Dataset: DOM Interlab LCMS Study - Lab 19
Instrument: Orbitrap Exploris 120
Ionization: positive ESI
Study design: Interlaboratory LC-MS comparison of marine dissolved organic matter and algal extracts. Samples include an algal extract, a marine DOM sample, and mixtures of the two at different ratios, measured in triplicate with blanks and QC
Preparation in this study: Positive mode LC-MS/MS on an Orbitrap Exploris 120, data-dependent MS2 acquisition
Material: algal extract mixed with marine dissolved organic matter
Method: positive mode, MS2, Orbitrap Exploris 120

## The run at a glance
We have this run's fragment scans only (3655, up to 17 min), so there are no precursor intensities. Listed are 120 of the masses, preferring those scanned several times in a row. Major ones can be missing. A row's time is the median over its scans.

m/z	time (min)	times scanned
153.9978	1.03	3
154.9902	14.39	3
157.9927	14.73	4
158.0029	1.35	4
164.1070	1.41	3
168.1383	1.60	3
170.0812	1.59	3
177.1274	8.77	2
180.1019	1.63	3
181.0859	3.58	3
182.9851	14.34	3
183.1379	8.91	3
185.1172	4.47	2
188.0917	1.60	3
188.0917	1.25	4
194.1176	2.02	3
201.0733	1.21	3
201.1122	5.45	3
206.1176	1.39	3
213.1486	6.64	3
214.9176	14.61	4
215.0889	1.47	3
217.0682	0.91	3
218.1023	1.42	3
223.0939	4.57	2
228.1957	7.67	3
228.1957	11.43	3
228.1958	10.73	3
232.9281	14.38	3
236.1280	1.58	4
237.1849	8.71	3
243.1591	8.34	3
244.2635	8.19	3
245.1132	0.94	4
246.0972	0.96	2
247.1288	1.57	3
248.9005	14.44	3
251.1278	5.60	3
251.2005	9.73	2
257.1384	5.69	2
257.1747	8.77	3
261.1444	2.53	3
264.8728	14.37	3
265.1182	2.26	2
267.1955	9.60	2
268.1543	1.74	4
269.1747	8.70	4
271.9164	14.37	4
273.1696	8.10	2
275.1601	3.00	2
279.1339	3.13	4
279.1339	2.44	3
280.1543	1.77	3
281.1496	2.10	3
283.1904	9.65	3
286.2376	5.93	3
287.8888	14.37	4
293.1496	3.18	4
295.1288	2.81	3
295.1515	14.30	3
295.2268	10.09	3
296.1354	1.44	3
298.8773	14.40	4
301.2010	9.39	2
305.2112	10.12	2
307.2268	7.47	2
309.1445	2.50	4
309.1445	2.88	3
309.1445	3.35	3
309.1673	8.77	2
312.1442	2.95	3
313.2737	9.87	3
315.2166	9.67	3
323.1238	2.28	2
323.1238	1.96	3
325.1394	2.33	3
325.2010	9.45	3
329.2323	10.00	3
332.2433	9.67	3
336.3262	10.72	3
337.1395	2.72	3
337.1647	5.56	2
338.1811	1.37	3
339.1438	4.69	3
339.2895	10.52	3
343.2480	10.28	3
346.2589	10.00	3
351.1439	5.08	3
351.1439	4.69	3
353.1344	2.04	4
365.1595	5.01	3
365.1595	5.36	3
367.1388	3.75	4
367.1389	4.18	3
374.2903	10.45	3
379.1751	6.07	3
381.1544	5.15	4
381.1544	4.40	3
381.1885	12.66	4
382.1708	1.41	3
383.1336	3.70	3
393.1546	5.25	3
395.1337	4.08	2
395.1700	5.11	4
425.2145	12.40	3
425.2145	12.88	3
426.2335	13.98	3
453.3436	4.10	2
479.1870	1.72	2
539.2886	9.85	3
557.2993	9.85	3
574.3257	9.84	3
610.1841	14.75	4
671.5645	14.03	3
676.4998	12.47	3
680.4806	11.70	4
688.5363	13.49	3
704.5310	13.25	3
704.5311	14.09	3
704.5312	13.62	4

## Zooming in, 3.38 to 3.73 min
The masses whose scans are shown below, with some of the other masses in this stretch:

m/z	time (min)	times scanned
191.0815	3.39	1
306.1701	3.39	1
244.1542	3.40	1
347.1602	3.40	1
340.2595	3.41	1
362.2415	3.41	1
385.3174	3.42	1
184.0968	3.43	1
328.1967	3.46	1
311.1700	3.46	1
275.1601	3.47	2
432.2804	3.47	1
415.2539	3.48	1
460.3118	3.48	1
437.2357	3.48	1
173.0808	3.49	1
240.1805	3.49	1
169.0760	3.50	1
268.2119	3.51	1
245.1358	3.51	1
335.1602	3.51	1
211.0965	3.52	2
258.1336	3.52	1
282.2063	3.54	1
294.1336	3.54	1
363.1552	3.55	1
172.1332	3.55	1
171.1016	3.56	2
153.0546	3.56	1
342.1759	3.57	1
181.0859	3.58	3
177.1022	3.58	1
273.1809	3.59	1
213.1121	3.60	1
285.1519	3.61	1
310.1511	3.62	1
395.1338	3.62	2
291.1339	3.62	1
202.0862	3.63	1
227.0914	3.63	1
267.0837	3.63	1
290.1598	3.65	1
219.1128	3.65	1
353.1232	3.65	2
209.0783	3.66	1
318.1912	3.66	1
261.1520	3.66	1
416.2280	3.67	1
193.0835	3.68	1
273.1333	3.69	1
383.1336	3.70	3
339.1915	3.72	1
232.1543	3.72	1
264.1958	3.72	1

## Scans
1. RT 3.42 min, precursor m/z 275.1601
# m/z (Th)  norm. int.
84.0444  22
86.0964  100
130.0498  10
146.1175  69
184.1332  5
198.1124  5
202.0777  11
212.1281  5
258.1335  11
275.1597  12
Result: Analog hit: gamma-Glutamylleucine | CC(C)CC(N=C(O)CCC(N)C(=O)O)C(=O)O | [M+H]+ | delta +14.0157 | +CH2. That gives C12H22N2O5 ([M+H]+). Reads as one more CH2 (methylated form or homolog).
Annotated peaks:
- 84.0444 C4H6NO+
- 86.0964 C5H12N+
- 130.0498 C5H8NO3+
- 146.1175 C7H16NO2+
- 184.1332 C10H18NO2+
- 198.1124 C10H16NO3+
- 212.1281 C11H18NO3+
- 258.1335 C12H20NO5+
- 275.1597 C12H23N2O5+ precursor

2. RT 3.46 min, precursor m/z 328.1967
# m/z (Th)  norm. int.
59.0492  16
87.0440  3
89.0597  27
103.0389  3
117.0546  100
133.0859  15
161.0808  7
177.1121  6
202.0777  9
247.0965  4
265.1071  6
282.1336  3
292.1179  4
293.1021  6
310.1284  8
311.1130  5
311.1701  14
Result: Tentatively COC(=O)COCCOCCOCCOCCOCCO or a related isomer (C13H26O8, [M+NH4]+).
Ranked candidates for C13H26O8 [M+NH4]+:
- 0.24 COC(=O)COCCOCCOCCOCCOCCO
- 0.76 not listed
Annotated peaks:
- 59.0492 C3H7O+
- 89.0597 C4H9O2+
- 117.0546 C5H9O3+
- 133.0859 C6H13O3+
- 161.0808 C7H13O4+
- 177.1121 C8H17O4+
- 311.1701 C13H27O8+

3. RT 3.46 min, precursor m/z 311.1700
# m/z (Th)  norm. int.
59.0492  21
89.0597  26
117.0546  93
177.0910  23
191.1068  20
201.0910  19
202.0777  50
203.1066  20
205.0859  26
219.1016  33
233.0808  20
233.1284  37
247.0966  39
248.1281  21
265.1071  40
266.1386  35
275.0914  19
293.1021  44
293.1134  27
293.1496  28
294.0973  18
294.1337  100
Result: Appears at about the same time as scan 2, and the two masses fit one molecule, C13H26O8, as [M+NH4]+ there and [M+H]+ here. So this ion is probably C13H27O8+.

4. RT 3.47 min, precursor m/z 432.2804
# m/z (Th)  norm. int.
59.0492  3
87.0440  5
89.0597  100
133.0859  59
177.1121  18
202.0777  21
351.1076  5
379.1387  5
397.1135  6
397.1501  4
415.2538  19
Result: [M+NH4]+ of C18H38O10, probably Nonaethylene glycol, OCCOCCOCCOCCOCCOCCOCCOCCOCCO. Likely class: Organooxygen compounds.
Ranked candidates for C18H38O10 [M+NH4]+:
- 0.84 Nonaethylene glycol, OCCOCCOCCOCCOCCOCCOCCOCCOCCO
- 0.16 not listed
Annotated peaks:
- 87.0440 C4H7O2+
- 89.0597 C4H9O2+
- 133.0859 C6H13O3+
- 177.1121 C8H17O4+
- 415.2538 C18H39O10+

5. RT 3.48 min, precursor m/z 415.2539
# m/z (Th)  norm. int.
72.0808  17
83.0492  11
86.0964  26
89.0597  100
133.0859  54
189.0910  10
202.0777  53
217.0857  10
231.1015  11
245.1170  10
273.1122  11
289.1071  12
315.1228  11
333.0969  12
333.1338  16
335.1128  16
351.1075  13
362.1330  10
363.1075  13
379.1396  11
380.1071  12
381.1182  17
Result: Comes out with scan 4, and the two masses fit one molecule, C18H38O10, as [M+NH4]+ there and [M+H]+ here. From this scan alone: By mass alone: 133.0859 C6H13O3+, 89.0597 C4H9O2+, 86.0964 C5H12N+, 83.0492 C5H7O+, 72.0808 C4H10N+.

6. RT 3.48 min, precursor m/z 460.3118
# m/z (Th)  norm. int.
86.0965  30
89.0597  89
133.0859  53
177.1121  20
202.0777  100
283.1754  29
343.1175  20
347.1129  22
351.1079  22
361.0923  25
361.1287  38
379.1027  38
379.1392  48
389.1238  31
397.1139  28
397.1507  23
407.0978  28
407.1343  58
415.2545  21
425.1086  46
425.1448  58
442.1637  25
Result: The ion is C20H46NO10+. This scan alone may not settle the call.

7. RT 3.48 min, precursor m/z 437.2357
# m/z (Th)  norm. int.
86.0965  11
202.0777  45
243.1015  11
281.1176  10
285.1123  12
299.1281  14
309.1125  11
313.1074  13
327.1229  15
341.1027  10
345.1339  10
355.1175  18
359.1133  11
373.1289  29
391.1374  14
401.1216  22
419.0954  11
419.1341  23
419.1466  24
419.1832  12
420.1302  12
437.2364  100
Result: Elutes with scan 4, and the two masses fit one molecule, C18H38O10, as [M+NH4]+ there and [M+Na]+ here. From this scan alone: By mass alone: 86.0965 C5H12N+.

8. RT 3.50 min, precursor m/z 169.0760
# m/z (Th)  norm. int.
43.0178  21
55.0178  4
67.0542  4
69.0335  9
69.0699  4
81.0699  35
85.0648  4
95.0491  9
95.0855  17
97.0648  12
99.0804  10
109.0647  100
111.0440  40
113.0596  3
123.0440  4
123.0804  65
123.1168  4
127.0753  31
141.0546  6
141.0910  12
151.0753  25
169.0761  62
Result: By mass alone: 95.0855 C7H11+, 81.0699 C6H9+.

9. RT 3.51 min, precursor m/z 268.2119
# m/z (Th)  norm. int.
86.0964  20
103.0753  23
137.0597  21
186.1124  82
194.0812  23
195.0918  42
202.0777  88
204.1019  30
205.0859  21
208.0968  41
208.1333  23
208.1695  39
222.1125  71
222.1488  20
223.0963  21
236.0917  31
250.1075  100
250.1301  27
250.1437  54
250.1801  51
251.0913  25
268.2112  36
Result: Ion formula probably C12H30NO5+. This spectrum alone may not be enough to confirm it.

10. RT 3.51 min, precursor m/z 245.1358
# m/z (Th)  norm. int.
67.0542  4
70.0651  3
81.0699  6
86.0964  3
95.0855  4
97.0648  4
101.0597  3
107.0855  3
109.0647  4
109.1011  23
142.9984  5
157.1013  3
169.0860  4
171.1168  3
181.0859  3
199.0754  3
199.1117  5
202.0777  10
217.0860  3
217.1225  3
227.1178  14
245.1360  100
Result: By mass alone: 171.1168 C13H15+, 169.0860 C9H13O3+, 157.1013 C12H13+, 109.1011 C8H13+, 107.0855 C8H11+, 95.0855 C7H11+, 86.0964 C5H12N+, 81.0699 C6H9+, 70.0651 C4H8N+, 67.0542 C5H7+.

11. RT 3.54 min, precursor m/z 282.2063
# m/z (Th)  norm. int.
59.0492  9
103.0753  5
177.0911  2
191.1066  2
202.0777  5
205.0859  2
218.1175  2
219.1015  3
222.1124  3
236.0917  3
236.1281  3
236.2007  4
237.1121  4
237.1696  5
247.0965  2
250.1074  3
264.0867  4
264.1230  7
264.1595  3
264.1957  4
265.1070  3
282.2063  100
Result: Ion C16H28NO3+, likely [M+H]+ of C16H27NO3; structure open.

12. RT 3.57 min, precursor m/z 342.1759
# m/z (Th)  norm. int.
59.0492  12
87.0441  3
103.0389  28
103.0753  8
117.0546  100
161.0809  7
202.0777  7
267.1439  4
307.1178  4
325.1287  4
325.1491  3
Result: Tentatively COC(=O)COCCOCCOCCOCCOCC(=O)O (C13H24O9, [M+NH4]+). Likely class: Carboxylic acids and derivatives.
Ranked candidates for C13H24O9 [M+NH4]+:
- 0.58 COC(=O)COCCOCCOCCOCCOCC(=O)O
- 0.42 not listed
Annotated peaks:
- 59.0492 C3H7O+
- 103.0389 C4H7O3+
- 103.0753 C5H11O2+
- 117.0546 C5H9O3+
- 161.0809 C7H13O4+

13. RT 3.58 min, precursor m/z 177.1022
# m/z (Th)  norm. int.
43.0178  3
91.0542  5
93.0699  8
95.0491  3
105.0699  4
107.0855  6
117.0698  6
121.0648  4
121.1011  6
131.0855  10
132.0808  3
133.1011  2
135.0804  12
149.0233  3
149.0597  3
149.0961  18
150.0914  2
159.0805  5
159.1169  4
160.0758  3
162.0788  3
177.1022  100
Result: The ion is C10H13N2O+. Possibly formed in the source.
Annotated peaks:
- 43.0178 C2H3O+
- 91.0542 C7H7+
- 93.0699 C7H9+
- 95.0491 C6H7O+
- 105.0699 C8H9+
- 107.0855 C8H11+
- 117.0698 C9H9+
- 121.0648 C8H9O+
- 132.0808 C9H10N+
- 135.0804 C9H11O+
- 150.0914 C9H12NO+
- 160.0758 C10H10NO+
- 162.0788 C9H10N2O+•
- 177.1022 C10H13N2O+ precursor

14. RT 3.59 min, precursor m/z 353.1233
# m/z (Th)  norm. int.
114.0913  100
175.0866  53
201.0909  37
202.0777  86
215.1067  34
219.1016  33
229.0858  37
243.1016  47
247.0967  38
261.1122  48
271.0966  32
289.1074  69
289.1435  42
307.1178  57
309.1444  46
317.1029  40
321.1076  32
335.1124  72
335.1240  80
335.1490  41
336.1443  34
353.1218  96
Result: Ion C17H21O8+, likely [M+H]+ of C17H20O8; structure open.
Annotated peaks:
- 201.0909 C13H13O2+
- 215.1067 C14H15O2+
- 219.1016 C13H15O3+
- 229.0858 C14H13O3+
- 243.1016 C15H15O3+
- 247.0967 C14H15O4+
- 261.1122 C15H17O4+
- 271.0966 C16H15O4+
- 289.1074 C16H17O5+
- 307.1178 C16H19O6+
- 335.1124 C17H19O7+
- 353.1218 C17H21O8+ precursor

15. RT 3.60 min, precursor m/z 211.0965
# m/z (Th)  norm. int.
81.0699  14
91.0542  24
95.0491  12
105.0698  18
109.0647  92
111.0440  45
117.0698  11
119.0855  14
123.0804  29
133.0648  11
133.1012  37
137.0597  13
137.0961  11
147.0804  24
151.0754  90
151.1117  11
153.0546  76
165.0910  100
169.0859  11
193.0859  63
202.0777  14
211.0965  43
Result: Neutral losses: H2O to 193.0859, CH2O2 to 165.0910, C2H4O2 to 151.0754, CH2O2 + H2O to 147.0804. By mass alone: 169.0859 C9H13O3+, 165.0910 C10H13O2+, 153.0546 C8H9O3+, 151.1117 C10H15O+, 151.0754 C9H11O2+, 137.0597 C8H9O2+, 133.1012 C10H13+, 119.0855 C9H11+, 117.0698 C9H9+, 111.0440 C6H7O2+, 109.0647 C7H9O+, 105.0698 C8H9+, 95.0491 C6H7O+, 91.0542 C7H7+, 81.0699 C6H9+.

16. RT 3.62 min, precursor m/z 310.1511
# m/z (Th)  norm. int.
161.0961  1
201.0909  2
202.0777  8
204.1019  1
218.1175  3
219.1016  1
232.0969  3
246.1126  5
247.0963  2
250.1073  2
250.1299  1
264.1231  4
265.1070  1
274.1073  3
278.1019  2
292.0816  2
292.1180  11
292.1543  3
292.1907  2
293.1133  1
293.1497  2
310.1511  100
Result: Reads as calcium adduct ion (CaC15H28NOS+).

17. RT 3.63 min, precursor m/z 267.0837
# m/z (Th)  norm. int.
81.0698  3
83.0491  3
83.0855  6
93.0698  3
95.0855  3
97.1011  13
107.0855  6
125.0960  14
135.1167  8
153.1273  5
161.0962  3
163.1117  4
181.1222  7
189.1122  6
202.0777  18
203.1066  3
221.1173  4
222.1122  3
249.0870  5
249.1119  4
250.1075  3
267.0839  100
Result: Formula candidates: C17H15OS+ 0.83. Assuming C17H15OS+: fragment formulas: 93.0698 C7H9+, 83.0491 C5H7O+, 81.0698 C6H9+.

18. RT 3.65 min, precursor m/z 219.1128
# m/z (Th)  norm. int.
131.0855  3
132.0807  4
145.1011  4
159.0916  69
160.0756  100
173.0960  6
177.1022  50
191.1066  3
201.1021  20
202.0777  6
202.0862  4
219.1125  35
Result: Tentatively N-Acetylserotonin, CC(=O)NCCc1c[nH]c2ccc(O)cc12 or a related isomer (C12H14N2O2, [M+H]+). Likely class: Indoles and derivatives.
Ranked candidates for C12H14N2O2 [M+H]+:
- 0.10 N-Acetylserotonin, CC(=O)NCCc1c[nH]c2ccc(O)cc12
- 0.09 N-[2-(2-oxo-1,3-dihydroindol-3-yl)ethyl]acetamide, CC(=O)NCCC1C(=O)Nc2ccccc21
- 0.04 1-acetyl-1,2,3,3a,8,8ahexahydropyrrolo[2,3-b]indol-3a-ol, CC(=O)N1CCC2(O)c3ccccc3NC12
- 0.77 not listed
Annotated peaks:
- 145.1011 C11H13+
- 159.0916 C10H11N2+
- 160.0756 C10H10NO+
- 177.1022 C10H13N2O+
- 201.1021 C12H13N2O+
- 219.1125 C12H15N2O2+ precursor

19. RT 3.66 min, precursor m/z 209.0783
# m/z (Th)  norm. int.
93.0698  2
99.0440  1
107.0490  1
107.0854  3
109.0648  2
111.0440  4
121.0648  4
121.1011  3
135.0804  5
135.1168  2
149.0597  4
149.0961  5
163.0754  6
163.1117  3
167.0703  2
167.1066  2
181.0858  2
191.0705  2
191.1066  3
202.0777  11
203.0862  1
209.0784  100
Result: Ion formula probably C9H14NaO4+.

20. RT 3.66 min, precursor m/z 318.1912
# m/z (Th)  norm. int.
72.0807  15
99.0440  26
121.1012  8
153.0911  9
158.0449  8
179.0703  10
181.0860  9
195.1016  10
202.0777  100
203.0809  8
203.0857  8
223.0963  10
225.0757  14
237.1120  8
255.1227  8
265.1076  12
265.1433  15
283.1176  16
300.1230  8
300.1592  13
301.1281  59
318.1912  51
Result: Ion formula probably C16H24N5O2+. This spectrum alone may not be enough to confirm it.

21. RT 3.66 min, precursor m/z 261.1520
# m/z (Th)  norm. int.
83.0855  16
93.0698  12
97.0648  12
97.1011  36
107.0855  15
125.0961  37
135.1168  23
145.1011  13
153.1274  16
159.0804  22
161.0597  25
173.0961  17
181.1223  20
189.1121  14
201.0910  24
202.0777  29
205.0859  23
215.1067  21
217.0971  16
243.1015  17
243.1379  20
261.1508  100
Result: By mass alone: 153.1274 C10H17O+, 125.0961 C8H13O+, 97.1011 C7H13+, 97.0648 C6H9O+, 83.0855 C6H11+.

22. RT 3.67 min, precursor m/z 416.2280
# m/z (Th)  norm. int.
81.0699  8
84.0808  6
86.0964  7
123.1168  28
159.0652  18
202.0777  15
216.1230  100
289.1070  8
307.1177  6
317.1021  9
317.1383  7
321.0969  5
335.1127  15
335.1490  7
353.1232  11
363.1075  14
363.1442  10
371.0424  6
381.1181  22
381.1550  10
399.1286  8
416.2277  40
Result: Ion formula probably C20H34NO8+.
Annotated peaks:
- 81.0699 C6H9+
- 84.0808 C5H10N+
- 86.0964 C5H12N+
- 123.1168 C9H15+
- 159.0652 C7H11O4+
- 216.1230 C10H18NO4+
- 317.1383 C18H21O5+
- 335.1490 C18H23O6+
- 416.2277 C20H34NO8+ precursor

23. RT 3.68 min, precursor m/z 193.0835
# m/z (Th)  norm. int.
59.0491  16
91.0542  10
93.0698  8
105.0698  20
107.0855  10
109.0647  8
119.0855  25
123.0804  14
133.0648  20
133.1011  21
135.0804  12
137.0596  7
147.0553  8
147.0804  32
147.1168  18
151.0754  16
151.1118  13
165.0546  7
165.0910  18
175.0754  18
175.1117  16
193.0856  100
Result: By mass alone: 151.0754 C9H11O2+, 137.0596 C8H9O2+, 109.0647 C7H9O+, 107.0855 C8H11+, 93.0698 C7H9+, 59.0491 C3H7O+.

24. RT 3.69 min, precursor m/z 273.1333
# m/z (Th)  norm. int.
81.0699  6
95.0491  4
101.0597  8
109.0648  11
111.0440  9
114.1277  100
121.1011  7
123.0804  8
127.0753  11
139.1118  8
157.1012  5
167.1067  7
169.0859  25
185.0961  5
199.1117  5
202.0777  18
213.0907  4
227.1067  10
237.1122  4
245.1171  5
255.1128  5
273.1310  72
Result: Neutral losses: C6H10O4 to 127.0753. By mass alone: 169.0859 C9H13O3+, 167.1067 C10H15O2+, 139.1118 C9H15O+, 127.0753 C7H11O2+, 114.1277 C7H16N+, 111.0440 C6H7O2+, 109.0648 C7H9O+, 101.0597 C5H9O2+, 81.0699 C6H9+.

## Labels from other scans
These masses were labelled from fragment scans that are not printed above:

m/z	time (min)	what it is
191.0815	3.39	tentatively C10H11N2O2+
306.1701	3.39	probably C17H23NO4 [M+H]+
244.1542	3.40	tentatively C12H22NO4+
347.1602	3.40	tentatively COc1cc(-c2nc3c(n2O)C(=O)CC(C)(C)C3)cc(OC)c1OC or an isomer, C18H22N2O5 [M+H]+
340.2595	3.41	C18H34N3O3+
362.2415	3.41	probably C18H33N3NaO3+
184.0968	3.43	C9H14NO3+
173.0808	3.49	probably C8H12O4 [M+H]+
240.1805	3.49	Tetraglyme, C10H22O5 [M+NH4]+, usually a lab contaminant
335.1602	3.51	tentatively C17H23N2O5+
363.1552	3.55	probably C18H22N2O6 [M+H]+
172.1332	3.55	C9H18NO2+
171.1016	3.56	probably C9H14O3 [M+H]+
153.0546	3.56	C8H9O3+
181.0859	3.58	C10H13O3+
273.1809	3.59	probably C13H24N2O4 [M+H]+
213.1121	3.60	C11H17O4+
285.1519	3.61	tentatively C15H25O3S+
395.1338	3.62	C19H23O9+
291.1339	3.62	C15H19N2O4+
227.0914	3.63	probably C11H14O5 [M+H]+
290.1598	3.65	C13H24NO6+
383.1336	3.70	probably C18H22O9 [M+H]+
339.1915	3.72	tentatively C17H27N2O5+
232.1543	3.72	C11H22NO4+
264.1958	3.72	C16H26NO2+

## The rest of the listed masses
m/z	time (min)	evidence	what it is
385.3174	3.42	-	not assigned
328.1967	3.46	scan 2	tentatively COC(=O)COCCOCCOCCOCCOCCO or an isomer, C13H26O8 [M+NH4]+, usually a lab contaminant
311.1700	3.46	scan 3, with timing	probably [M+H]+ of the molecule that gives 328.1967 (tentatively COC(=O)COCCOCCOCCOCCOCCO or an isomer), usually a lab contaminant
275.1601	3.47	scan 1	probably C12H22N2O5 [M+H]+
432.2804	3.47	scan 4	likely Nonaethylene glycol, C18H38O10 [M+NH4]+, usually a lab contaminant
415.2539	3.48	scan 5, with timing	probably [M+H]+ of the molecule that gives 432.2804 (likely Nonaethylene glycol), usually a lab contaminant
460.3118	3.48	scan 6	probably C20H46NO10+, in a PEG-type series, so probably a contaminant
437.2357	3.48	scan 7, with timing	probably [M+Na]+ of the molecule that gives 432.2804 (likely Nonaethylene glycol), usually a lab contaminant
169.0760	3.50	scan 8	not assigned
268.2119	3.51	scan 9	tentatively C12H30NO5+
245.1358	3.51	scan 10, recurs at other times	not assigned (perhaps background, or a peak's tail)
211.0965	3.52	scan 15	not assigned
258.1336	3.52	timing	probably [M+H-NH3]+ of the molecule that gives 275.1601 (C12H22N2O5)
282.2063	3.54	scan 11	probably C16H27NO3 [M+H]+
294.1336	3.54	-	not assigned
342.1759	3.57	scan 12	tentatively COC(=O)COCCOCCOCCOCCOCC(=O)O, C13H24O9 [M+NH4]+, usually a lab contaminant
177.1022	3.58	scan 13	C10H13N2O+
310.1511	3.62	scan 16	probably a calcium adduct ion
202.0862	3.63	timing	probably [M+H-NH3]+ of the molecule that gives 219.1128 (tentatively N-Acetylserotonin or an isomer)
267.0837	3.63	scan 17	not assigned
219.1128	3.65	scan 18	tentatively N-Acetylserotonin or an isomer, C12H14N2O2 [M+H]+
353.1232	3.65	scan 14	probably C17H20O8 [M+H]+
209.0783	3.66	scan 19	tentatively C9H14NaO4+
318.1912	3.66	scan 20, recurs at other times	tentatively C16H24N5O2+ (perhaps background, or a peak's tail)
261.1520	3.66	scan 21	not assigned
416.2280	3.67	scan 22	tentatively C20H34NO8+
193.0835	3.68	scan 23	not assigned
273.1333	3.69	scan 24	not assigned

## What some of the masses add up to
- At 3.46 min, 2 masses probably come from one molecule, tentatively COC(=O)COCCOCCOCCOCCOCCO or an isomer (C13H26O8), usually a lab contaminant: 328.1967 [M+NH4]+ and 311.1700 [M+H]+.
- At 3.47 min, 2 masses probably come from one molecule, C12H22N2O5: 275.1601 [M+H]+ and 258.1336 [M+H-NH3]+.
- At 3.47 min, 3 masses probably come from one molecule, likely Nonaethylene glycol (C18H38O10), usually a lab contaminant: 432.2804 [M+NH4]+, 415.2539 [M+H]+ and 437.2357 [M+Na]+.
- At 3.65 min, 2 masses probably come from one molecule, tentatively N-Acetylserotonin or an isomer (C12H14N2O2): 219.1128 [M+H]+ and 202.0862 [M+H-NH3]+.